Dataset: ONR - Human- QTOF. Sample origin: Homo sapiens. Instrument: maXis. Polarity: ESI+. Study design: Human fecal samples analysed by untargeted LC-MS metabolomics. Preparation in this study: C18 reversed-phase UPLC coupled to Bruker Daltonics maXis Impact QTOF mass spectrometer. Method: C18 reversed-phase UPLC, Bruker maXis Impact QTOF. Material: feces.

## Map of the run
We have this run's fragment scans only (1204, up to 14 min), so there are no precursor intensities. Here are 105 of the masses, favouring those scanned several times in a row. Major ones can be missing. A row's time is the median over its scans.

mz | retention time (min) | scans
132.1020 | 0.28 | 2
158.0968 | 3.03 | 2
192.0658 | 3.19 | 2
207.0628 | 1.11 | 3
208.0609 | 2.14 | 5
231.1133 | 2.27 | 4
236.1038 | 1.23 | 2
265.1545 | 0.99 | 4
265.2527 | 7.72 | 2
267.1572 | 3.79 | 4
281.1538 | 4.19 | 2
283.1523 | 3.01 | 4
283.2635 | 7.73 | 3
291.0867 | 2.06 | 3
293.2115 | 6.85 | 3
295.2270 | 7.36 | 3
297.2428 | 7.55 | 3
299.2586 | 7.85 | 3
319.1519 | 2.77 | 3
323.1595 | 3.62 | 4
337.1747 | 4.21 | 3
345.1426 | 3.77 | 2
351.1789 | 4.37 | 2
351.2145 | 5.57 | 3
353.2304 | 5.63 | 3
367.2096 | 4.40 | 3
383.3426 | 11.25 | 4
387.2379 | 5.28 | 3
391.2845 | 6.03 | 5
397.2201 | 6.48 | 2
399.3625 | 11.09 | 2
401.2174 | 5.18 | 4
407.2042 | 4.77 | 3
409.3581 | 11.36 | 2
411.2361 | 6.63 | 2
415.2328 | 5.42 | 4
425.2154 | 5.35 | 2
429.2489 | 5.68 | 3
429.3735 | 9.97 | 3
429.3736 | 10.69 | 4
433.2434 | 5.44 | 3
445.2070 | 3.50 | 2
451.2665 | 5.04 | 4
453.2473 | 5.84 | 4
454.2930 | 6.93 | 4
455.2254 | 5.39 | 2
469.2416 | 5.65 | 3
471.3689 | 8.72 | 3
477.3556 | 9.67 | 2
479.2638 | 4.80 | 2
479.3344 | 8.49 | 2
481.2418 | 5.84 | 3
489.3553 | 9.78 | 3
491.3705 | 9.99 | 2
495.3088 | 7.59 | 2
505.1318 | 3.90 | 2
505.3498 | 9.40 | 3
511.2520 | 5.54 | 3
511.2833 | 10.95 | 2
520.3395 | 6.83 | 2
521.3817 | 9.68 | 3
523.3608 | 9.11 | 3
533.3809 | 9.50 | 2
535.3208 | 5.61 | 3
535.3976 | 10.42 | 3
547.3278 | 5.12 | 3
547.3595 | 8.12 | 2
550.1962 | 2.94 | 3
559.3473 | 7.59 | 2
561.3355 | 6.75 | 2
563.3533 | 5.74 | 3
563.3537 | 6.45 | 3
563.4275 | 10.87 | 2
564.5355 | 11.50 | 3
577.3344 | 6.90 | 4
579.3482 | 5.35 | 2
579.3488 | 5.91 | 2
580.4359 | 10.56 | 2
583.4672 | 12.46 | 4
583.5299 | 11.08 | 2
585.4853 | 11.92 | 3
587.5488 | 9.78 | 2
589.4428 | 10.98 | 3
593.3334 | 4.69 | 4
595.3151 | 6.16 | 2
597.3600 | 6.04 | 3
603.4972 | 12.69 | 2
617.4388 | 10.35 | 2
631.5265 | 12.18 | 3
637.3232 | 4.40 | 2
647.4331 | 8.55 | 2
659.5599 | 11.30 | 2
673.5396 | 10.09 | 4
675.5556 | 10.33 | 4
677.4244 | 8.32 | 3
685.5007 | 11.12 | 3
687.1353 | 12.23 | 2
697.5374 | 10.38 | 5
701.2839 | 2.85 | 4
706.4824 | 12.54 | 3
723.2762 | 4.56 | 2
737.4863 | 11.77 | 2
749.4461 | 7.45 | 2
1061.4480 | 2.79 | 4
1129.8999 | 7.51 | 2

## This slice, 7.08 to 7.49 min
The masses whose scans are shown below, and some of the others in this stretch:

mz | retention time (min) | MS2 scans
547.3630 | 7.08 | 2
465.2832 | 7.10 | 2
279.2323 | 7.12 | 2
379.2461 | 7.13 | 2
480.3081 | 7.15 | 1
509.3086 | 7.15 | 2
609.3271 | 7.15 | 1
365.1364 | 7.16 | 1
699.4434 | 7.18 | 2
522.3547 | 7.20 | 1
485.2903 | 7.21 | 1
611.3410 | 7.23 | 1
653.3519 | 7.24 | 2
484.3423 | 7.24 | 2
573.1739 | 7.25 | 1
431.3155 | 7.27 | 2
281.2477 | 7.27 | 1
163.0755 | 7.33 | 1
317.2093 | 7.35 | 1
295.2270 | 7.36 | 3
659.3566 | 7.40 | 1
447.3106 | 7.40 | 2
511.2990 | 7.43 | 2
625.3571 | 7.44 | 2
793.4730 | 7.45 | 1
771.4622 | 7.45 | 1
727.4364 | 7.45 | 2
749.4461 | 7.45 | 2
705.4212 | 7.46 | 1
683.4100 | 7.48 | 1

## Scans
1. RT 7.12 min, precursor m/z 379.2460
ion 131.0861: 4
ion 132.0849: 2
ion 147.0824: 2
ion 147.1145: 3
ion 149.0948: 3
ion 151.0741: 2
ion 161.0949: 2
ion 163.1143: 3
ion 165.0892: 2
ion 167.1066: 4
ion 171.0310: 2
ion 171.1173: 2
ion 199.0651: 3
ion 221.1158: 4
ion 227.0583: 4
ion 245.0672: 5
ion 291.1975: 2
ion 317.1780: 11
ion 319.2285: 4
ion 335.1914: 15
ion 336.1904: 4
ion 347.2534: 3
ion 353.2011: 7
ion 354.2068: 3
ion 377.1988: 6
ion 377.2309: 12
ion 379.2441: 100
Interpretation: Ion formula probably C20H36NaO5+.

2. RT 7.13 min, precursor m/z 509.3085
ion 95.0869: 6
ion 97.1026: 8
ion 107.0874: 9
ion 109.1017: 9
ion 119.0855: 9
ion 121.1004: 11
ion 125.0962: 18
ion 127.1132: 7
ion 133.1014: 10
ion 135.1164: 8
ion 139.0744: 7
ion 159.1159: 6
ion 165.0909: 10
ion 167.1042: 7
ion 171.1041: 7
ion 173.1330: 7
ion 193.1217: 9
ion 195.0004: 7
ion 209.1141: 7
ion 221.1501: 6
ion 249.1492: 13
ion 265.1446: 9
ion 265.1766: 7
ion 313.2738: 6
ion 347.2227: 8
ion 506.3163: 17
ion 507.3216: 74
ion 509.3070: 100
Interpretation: Fragments with one fitting formula: 173.1330 C13H17+, 135.1164 C10H15+, 133.1014 C10H13+, 125.0962 C8H13O+, 119.0855 C9H11+, 109.1017 C8H13+.

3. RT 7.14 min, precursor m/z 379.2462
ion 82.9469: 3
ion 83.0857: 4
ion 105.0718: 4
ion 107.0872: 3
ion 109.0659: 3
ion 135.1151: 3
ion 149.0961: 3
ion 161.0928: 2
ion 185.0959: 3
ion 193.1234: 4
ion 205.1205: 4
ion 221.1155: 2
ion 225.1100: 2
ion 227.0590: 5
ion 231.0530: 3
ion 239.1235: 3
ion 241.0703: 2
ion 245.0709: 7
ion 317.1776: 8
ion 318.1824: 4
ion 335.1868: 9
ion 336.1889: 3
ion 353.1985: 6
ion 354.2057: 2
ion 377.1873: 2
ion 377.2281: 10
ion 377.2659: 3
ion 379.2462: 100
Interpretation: Fragments with one fitting formula: 161.0928 C6H13N2O3+, 83.0857 C6H11+.

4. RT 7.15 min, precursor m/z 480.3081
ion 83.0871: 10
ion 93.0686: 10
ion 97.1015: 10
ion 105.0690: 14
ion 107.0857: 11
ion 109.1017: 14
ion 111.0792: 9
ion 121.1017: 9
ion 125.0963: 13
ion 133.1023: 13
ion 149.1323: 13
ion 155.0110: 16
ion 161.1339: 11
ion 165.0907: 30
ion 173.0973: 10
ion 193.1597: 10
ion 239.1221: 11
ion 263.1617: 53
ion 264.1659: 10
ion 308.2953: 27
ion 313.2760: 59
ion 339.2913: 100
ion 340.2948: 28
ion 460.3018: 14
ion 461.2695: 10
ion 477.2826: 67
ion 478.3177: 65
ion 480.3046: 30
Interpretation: Level 3: LPE 18:1 | C23H46NO7P | [M+H]+.
Fragment ions: 97.1015 C7H13+ | 107.0857 C8H11+ | 109.1017 C8H13+ | 121.1017 C9H13+ | 125.0963 C8H13O+ | 133.1023 C10H13+ | 149.1323 C11H17+ | 155.0110 C3H8O5P+ | 165.0907 C10H13O2+ | 173.0973 C12H13O+ | 193.1597 C13H21O+ | 308.2953 C20H38NO+ | 313.2760 C22H35N+• | 339.2913 C21H39O3+ | 480.3046 C23H47NO7P+ precursor

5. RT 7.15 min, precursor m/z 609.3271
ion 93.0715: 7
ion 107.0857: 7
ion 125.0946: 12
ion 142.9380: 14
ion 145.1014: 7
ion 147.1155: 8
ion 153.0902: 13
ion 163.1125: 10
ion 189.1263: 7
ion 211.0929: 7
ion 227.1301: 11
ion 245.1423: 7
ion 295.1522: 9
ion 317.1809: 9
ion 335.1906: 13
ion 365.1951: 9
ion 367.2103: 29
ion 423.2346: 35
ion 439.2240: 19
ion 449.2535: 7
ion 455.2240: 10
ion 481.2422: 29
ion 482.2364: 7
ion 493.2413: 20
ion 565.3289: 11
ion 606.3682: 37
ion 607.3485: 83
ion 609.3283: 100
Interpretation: Fragments with one fitting formula: 163.1125 C11H15O+, 145.1014 C11H13+, 107.0857 C8H11+.

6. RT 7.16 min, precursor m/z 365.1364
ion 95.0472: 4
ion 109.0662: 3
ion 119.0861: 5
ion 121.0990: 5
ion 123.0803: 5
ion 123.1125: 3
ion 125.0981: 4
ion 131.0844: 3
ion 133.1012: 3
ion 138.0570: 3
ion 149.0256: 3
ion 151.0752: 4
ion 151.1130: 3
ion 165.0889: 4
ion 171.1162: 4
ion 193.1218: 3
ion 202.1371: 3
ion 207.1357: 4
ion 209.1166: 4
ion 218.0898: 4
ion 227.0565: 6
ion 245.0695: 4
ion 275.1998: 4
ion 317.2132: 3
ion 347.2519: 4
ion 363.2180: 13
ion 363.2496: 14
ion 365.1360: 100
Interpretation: Ion formula probably C20H22NaO5+.

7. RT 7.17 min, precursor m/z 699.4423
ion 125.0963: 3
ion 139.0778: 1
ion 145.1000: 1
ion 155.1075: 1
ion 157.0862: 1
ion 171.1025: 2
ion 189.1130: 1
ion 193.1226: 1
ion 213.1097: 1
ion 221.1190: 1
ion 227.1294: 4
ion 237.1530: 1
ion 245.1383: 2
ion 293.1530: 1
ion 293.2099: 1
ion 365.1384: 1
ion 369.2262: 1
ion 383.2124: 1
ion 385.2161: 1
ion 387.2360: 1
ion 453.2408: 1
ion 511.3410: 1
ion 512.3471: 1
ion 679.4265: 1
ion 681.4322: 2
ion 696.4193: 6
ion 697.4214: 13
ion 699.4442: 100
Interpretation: Precursor loses H2O to 681.4322. Fragments with one fitting formula: 171.1025 C9H15O3+, 157.0862 C8H13O3+, 155.1075 C9H15O2+, 125.0963 C8H13O+.

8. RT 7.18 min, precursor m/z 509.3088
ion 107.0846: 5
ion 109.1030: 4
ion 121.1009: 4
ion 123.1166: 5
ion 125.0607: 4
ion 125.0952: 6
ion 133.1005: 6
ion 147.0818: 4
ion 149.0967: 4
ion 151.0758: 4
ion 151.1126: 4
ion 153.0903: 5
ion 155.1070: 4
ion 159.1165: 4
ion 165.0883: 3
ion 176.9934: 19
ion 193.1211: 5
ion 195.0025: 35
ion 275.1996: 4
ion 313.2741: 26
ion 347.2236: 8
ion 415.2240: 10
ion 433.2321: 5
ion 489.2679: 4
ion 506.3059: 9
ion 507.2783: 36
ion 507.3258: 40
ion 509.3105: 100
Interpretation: Fragments with one fitting formula: 159.1165 C12H15+, 155.1070 C9H15O2+, 151.1126 C10H15O+, 149.0967 C10H13O+, 125.0607 C7H9O2+, 123.1166 C9H15+, 121.1009 C9H13+.

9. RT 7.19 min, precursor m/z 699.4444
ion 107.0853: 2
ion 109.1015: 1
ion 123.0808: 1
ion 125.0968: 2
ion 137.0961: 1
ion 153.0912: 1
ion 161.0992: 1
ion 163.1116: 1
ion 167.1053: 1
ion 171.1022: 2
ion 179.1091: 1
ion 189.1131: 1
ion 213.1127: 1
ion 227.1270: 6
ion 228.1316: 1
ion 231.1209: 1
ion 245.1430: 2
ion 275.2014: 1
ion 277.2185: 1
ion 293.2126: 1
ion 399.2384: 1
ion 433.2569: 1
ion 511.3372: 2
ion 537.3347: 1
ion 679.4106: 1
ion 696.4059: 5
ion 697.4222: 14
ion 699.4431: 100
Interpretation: Fragments with one fitting formula: 171.1022 C9H15O3+, 125.0968 C8H13O+, 123.0808 C8H11O+, 109.1015 C8H13+, 107.0853 C8H11+.

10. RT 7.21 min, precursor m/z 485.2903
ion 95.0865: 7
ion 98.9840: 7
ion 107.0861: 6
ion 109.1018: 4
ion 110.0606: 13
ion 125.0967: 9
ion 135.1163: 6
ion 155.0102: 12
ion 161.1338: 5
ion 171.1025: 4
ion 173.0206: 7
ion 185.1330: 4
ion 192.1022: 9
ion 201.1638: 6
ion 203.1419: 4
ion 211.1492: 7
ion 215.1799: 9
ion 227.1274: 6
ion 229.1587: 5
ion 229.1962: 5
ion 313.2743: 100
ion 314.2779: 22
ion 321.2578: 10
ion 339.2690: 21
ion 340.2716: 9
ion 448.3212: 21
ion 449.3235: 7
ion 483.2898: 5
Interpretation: Ion formula probably C29H41O6+.

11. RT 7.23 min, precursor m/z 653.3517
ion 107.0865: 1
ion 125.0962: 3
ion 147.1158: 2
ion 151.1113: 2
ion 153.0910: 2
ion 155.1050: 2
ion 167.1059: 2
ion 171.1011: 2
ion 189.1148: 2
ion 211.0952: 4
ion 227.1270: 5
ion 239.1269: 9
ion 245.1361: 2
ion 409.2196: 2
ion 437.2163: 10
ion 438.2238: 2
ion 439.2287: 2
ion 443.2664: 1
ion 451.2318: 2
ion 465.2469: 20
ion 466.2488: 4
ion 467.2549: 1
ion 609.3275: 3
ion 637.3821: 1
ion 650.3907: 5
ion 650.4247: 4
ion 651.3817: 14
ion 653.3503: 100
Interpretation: Ion formula probably C32H54NaO12+.
Fragment ions: 107.0865 C8H11+ | 125.0962 C8H13O+ | 151.1113 C10H15O+ | 153.0910 C9H13O2+ | 155.1050 C7H16NaO2+ | 171.1011 C9H15O3+ | 211.0952 C9H16NaO4+ | 239.1269 C11H20NaO4+ | 245.1361 C10H22NaO5+ | 409.2196 C20H34NaO7+ | 443.2664 C23H39O8+ | 465.2469 C23H38NaO8+ | 653.3503 C32H54NaO12+ precursor

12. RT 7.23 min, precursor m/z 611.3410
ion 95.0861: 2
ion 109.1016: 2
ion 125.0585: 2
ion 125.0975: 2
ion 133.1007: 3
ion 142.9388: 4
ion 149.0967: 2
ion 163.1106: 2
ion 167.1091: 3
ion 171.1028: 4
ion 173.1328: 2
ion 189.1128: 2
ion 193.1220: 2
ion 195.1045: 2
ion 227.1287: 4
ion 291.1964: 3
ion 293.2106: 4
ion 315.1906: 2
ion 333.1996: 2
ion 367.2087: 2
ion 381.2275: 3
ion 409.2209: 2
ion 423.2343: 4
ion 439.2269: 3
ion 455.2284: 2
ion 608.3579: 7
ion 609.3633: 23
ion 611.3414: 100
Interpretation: Fragments with one fitting formula: 173.1328 C13H17+, 149.0967 C10H13O+, 133.1007 C10H13+, 109.1016 C8H13+, 95.0861 C7H11+.

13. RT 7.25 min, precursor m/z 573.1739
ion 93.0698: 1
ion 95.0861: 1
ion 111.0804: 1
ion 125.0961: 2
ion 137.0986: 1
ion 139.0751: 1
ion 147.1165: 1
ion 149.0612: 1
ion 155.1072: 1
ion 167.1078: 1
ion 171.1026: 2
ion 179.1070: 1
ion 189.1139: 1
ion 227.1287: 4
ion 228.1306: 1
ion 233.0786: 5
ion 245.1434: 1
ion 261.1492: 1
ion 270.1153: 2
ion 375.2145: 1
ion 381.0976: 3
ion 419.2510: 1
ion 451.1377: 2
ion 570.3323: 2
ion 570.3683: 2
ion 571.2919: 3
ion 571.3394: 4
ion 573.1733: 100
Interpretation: C30H30NaO10+; most likely C30H30O10 as [M+Na]+. No structure assigned. This ion alone may not settle the call.
Fragment ions: 93.0698 C7H9+ | 95.0861 C7H11+ | 111.0804 C7H11O+ | 125.0961 C8H13O+ | 139.0751 C8H11O2+ | 147.1165 C11H15+ | 155.1072 C9H15O2+ | 167.1078 C10H15O2+ | 171.1026 C9H15O3+ | 179.1070 C11H15O2+ | 227.1287 C12H19O4+ | 233.0786 C11H14NaO4+ | 261.1492 C16H21O3+ | 381.0976 C21H17O7+ | 573.1733 C30H30NaO10+ precursor

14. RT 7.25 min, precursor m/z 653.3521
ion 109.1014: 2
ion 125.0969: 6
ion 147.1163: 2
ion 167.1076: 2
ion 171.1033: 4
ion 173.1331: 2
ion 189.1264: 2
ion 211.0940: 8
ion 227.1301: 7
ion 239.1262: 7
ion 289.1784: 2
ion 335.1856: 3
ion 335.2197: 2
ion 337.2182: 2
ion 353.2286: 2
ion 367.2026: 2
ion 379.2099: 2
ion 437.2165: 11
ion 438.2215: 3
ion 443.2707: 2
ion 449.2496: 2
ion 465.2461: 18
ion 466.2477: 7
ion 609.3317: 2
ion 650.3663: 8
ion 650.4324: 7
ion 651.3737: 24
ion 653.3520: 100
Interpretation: Ion formula probably C32H54NaO12+. This ion alone may not settle the call.

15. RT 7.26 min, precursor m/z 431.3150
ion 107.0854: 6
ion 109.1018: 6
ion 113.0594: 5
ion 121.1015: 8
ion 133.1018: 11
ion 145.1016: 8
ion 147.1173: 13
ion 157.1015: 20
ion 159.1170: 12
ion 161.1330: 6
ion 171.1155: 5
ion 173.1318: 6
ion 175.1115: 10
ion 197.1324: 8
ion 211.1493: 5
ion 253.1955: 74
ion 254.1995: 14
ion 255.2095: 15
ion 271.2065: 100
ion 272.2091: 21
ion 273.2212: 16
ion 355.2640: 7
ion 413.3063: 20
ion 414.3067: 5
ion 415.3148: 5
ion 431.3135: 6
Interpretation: Composition C27H43O4+; not identified further. Class: Steroids and steroid derivatives.
Fragment ions: 107.0854 C8H11+ | 109.1018 C8H13+ | 113.0594 C6H9O2+ | 121.1015 C9H13+ | 133.1018 C10H13+ | 145.1016 C11H13+ | 147.1173 C11H15+ | 157.1015 C12H13+ | 159.1170 C12H15+ | 161.1330 C12H17+ | 175.1115 C12H15O+ | 197.1324 C15H17+ | 211.1493 C16H19+ | 253.1955 C19H25+ | 271.2065 C19H27O+ | 273.2212 C19H29O+ | 355.2640 C24H35O2+ loss of C3H8O2 | 413.3063 C27H41O3+ loss of H2O | 431.3135 C27H43O4+ precursor

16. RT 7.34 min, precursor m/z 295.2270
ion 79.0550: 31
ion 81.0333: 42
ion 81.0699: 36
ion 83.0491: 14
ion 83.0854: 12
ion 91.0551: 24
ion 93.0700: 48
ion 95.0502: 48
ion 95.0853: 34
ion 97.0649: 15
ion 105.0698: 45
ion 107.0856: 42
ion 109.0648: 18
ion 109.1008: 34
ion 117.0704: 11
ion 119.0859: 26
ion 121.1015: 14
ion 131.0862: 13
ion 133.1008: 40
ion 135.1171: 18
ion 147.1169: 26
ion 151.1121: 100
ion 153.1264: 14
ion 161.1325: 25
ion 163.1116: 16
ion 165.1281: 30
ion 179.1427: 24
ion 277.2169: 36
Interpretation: A weak lead: FA 18:3;O, C18H30O3, [M+H]+.
Fragment ions: 79.0550 C6H7+ | 81.0333 C5H5O+ | 81.0699 C6H9+ | 83.0491 C5H7O+ | 83.0854 C6H11+ | 91.0551 C7H7+ | 93.0700 C7H9+ | 95.0502 C6H7O+ | 95.0853 C7H11+ | 97.0649 C6H9O+ | 105.0698 C8H9+ | 107.0856 C8H11+ | 109.0648 C7H9O+ | 109.1008 C8H13+ | 117.0704 C9H9+ | 119.0859 C9H11+ | 121.1015 C9H13+ | 131.0862 C10H11+ | 133.1008 C10H13+ | 135.1171 C10H15+ | 147.1169 C11H15+ | 151.1121 C10H15O+ | 161.1325 C12H17+ | 163.1116 C11H15O+ | 165.1281 C11H17O+ | 179.1427 C12H19O+ | 277.2169 C18H29O2+ loss of H2O

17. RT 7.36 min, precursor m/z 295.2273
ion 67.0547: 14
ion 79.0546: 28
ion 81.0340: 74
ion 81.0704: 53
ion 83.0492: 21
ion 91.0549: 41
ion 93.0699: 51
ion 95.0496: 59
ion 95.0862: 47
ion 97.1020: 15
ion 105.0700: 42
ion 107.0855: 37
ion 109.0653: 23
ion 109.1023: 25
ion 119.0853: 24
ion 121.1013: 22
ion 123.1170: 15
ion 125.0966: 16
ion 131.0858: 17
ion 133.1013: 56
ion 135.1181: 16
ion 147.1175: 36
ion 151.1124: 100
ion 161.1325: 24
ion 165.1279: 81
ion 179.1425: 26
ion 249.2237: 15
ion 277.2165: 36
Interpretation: A weak lead: FA 18:3;O, C18H30O3, [M+H]+.
Fragment ions: 67.0547 C5H7+ | 79.0546 C6H7+ | 81.0340 C5H5O+ | 81.0704 C6H9+ | 83.0492 C5H7O+ | 91.0549 C7H7+ | 93.0699 C7H9+ | 95.0496 C6H7O+ | 95.0862 C7H11+ | 97.1020 C7H13+ | 105.0700 C8H9+ | 107.0855 C8H11+ | 109.0653 C7H9O+ | 109.1023 C8H13+ | 119.0853 C9H11+ | 121.1013 C9H13+ | 123.1170 C9H15+ | 125.0966 C8H13O+ | 131.0858 C10H11+ | 133.1013 C10H13+ | 135.1181 C10H15+ | 147.1175 C11H15+ | 151.1124 C10H15O+ | 161.1325 C12H17+ | 165.1279 C11H17O+ | 179.1425 C12H19O+ | 277.2165 C18H29O2+ loss of H2O

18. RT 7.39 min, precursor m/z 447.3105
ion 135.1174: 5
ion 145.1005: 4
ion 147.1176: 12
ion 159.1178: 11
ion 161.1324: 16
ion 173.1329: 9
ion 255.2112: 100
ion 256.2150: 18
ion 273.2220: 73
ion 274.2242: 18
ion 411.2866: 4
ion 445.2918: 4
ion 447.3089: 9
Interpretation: C27H43O5+; most likely C27H42O5 as [M+H]+. No structure assigned.
Fragment ions: 135.1174 C10H15+ | 145.1005 C11H13+ | 147.1176 C11H15+ | 159.1178 C12H15+ | 161.1324 C12H17+ | 173.1329 C13H17+ | 255.2112 C19H27+ | 273.2220 C19H29O+ | 447.3089 C27H43O5+ precursor

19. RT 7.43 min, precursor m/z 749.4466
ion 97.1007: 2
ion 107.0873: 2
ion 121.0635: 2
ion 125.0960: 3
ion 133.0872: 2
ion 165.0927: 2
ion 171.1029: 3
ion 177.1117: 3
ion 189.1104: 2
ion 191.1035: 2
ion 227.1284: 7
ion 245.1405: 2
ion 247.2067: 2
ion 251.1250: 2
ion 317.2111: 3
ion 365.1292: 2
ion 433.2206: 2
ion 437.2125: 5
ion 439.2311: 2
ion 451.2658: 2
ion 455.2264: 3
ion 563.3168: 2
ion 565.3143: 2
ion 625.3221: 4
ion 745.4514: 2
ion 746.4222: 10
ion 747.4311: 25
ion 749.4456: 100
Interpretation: Ion formula probably C41H65O12+. A better scan would help confirm this.

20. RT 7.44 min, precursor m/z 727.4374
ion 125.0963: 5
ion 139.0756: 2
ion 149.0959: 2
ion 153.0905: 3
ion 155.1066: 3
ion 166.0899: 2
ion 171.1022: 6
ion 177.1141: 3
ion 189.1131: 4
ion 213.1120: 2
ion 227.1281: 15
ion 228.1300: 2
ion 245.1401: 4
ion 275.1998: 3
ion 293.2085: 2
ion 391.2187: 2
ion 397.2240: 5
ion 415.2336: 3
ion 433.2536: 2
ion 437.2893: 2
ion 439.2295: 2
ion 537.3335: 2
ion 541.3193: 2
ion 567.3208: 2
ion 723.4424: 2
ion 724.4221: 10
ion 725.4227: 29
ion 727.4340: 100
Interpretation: Fragments with one fitting formula: 171.1022 C9H15O3+, 125.0963 C8H13O+.

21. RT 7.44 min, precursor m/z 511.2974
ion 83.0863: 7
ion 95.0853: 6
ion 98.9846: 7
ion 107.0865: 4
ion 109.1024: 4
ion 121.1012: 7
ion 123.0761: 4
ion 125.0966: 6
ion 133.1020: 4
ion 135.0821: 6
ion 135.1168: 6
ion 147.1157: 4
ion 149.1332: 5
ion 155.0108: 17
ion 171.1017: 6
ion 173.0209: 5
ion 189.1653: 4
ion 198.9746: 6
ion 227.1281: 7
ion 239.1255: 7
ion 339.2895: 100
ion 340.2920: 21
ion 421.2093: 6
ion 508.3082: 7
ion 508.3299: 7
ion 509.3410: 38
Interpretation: Fragments with one fitting formula: 135.1168 C10H15+, 125.0966 C8H13O+, 121.1012 C9H13+, 95.0853 C7H11+, 83.0863 C6H11+.

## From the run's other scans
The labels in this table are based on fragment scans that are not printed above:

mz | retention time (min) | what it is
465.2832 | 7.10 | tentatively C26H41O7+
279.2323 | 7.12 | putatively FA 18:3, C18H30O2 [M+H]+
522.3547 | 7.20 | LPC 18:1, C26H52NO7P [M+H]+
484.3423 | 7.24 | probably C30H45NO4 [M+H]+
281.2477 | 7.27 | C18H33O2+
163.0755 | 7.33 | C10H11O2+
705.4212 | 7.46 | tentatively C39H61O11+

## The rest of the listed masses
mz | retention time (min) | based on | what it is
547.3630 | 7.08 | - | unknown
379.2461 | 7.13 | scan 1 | tentatively C20H36NaO5+
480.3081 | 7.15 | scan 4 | LPE 18:1, C23H46NO7P [M+H]+
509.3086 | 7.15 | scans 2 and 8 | unknown
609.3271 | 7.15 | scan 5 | unknown
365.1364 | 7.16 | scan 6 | tentatively C20H22NaO5+
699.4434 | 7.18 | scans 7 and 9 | unknown
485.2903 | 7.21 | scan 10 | tentatively C29H41O6+
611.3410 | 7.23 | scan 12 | unknown
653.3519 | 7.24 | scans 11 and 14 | tentatively C32H54NaO12+
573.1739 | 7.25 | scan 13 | probably C30H30O10 [M+Na]+
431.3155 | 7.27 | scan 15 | C27H43O4+
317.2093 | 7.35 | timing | probably [M+Na]+ of the molecule that gives 295.2270 (tentatively FA 18:3;O)
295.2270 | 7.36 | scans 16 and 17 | tentatively FA 18:3;O, C18H30O3 [M+H]+
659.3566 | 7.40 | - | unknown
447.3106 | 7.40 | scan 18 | probably C27H42O5 [M+H]+
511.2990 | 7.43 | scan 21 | unknown
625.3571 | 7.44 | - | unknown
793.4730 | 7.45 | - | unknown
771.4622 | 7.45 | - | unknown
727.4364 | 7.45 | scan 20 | unknown
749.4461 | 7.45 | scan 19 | tentatively C41H65O12+
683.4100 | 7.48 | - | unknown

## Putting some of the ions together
- At 7.36 min, 2 masses probably come from one molecule, tentatively FA 18:3;O (C18H30O3): 295.2270 [M+H]+ and 317.2093 [M+Na]+.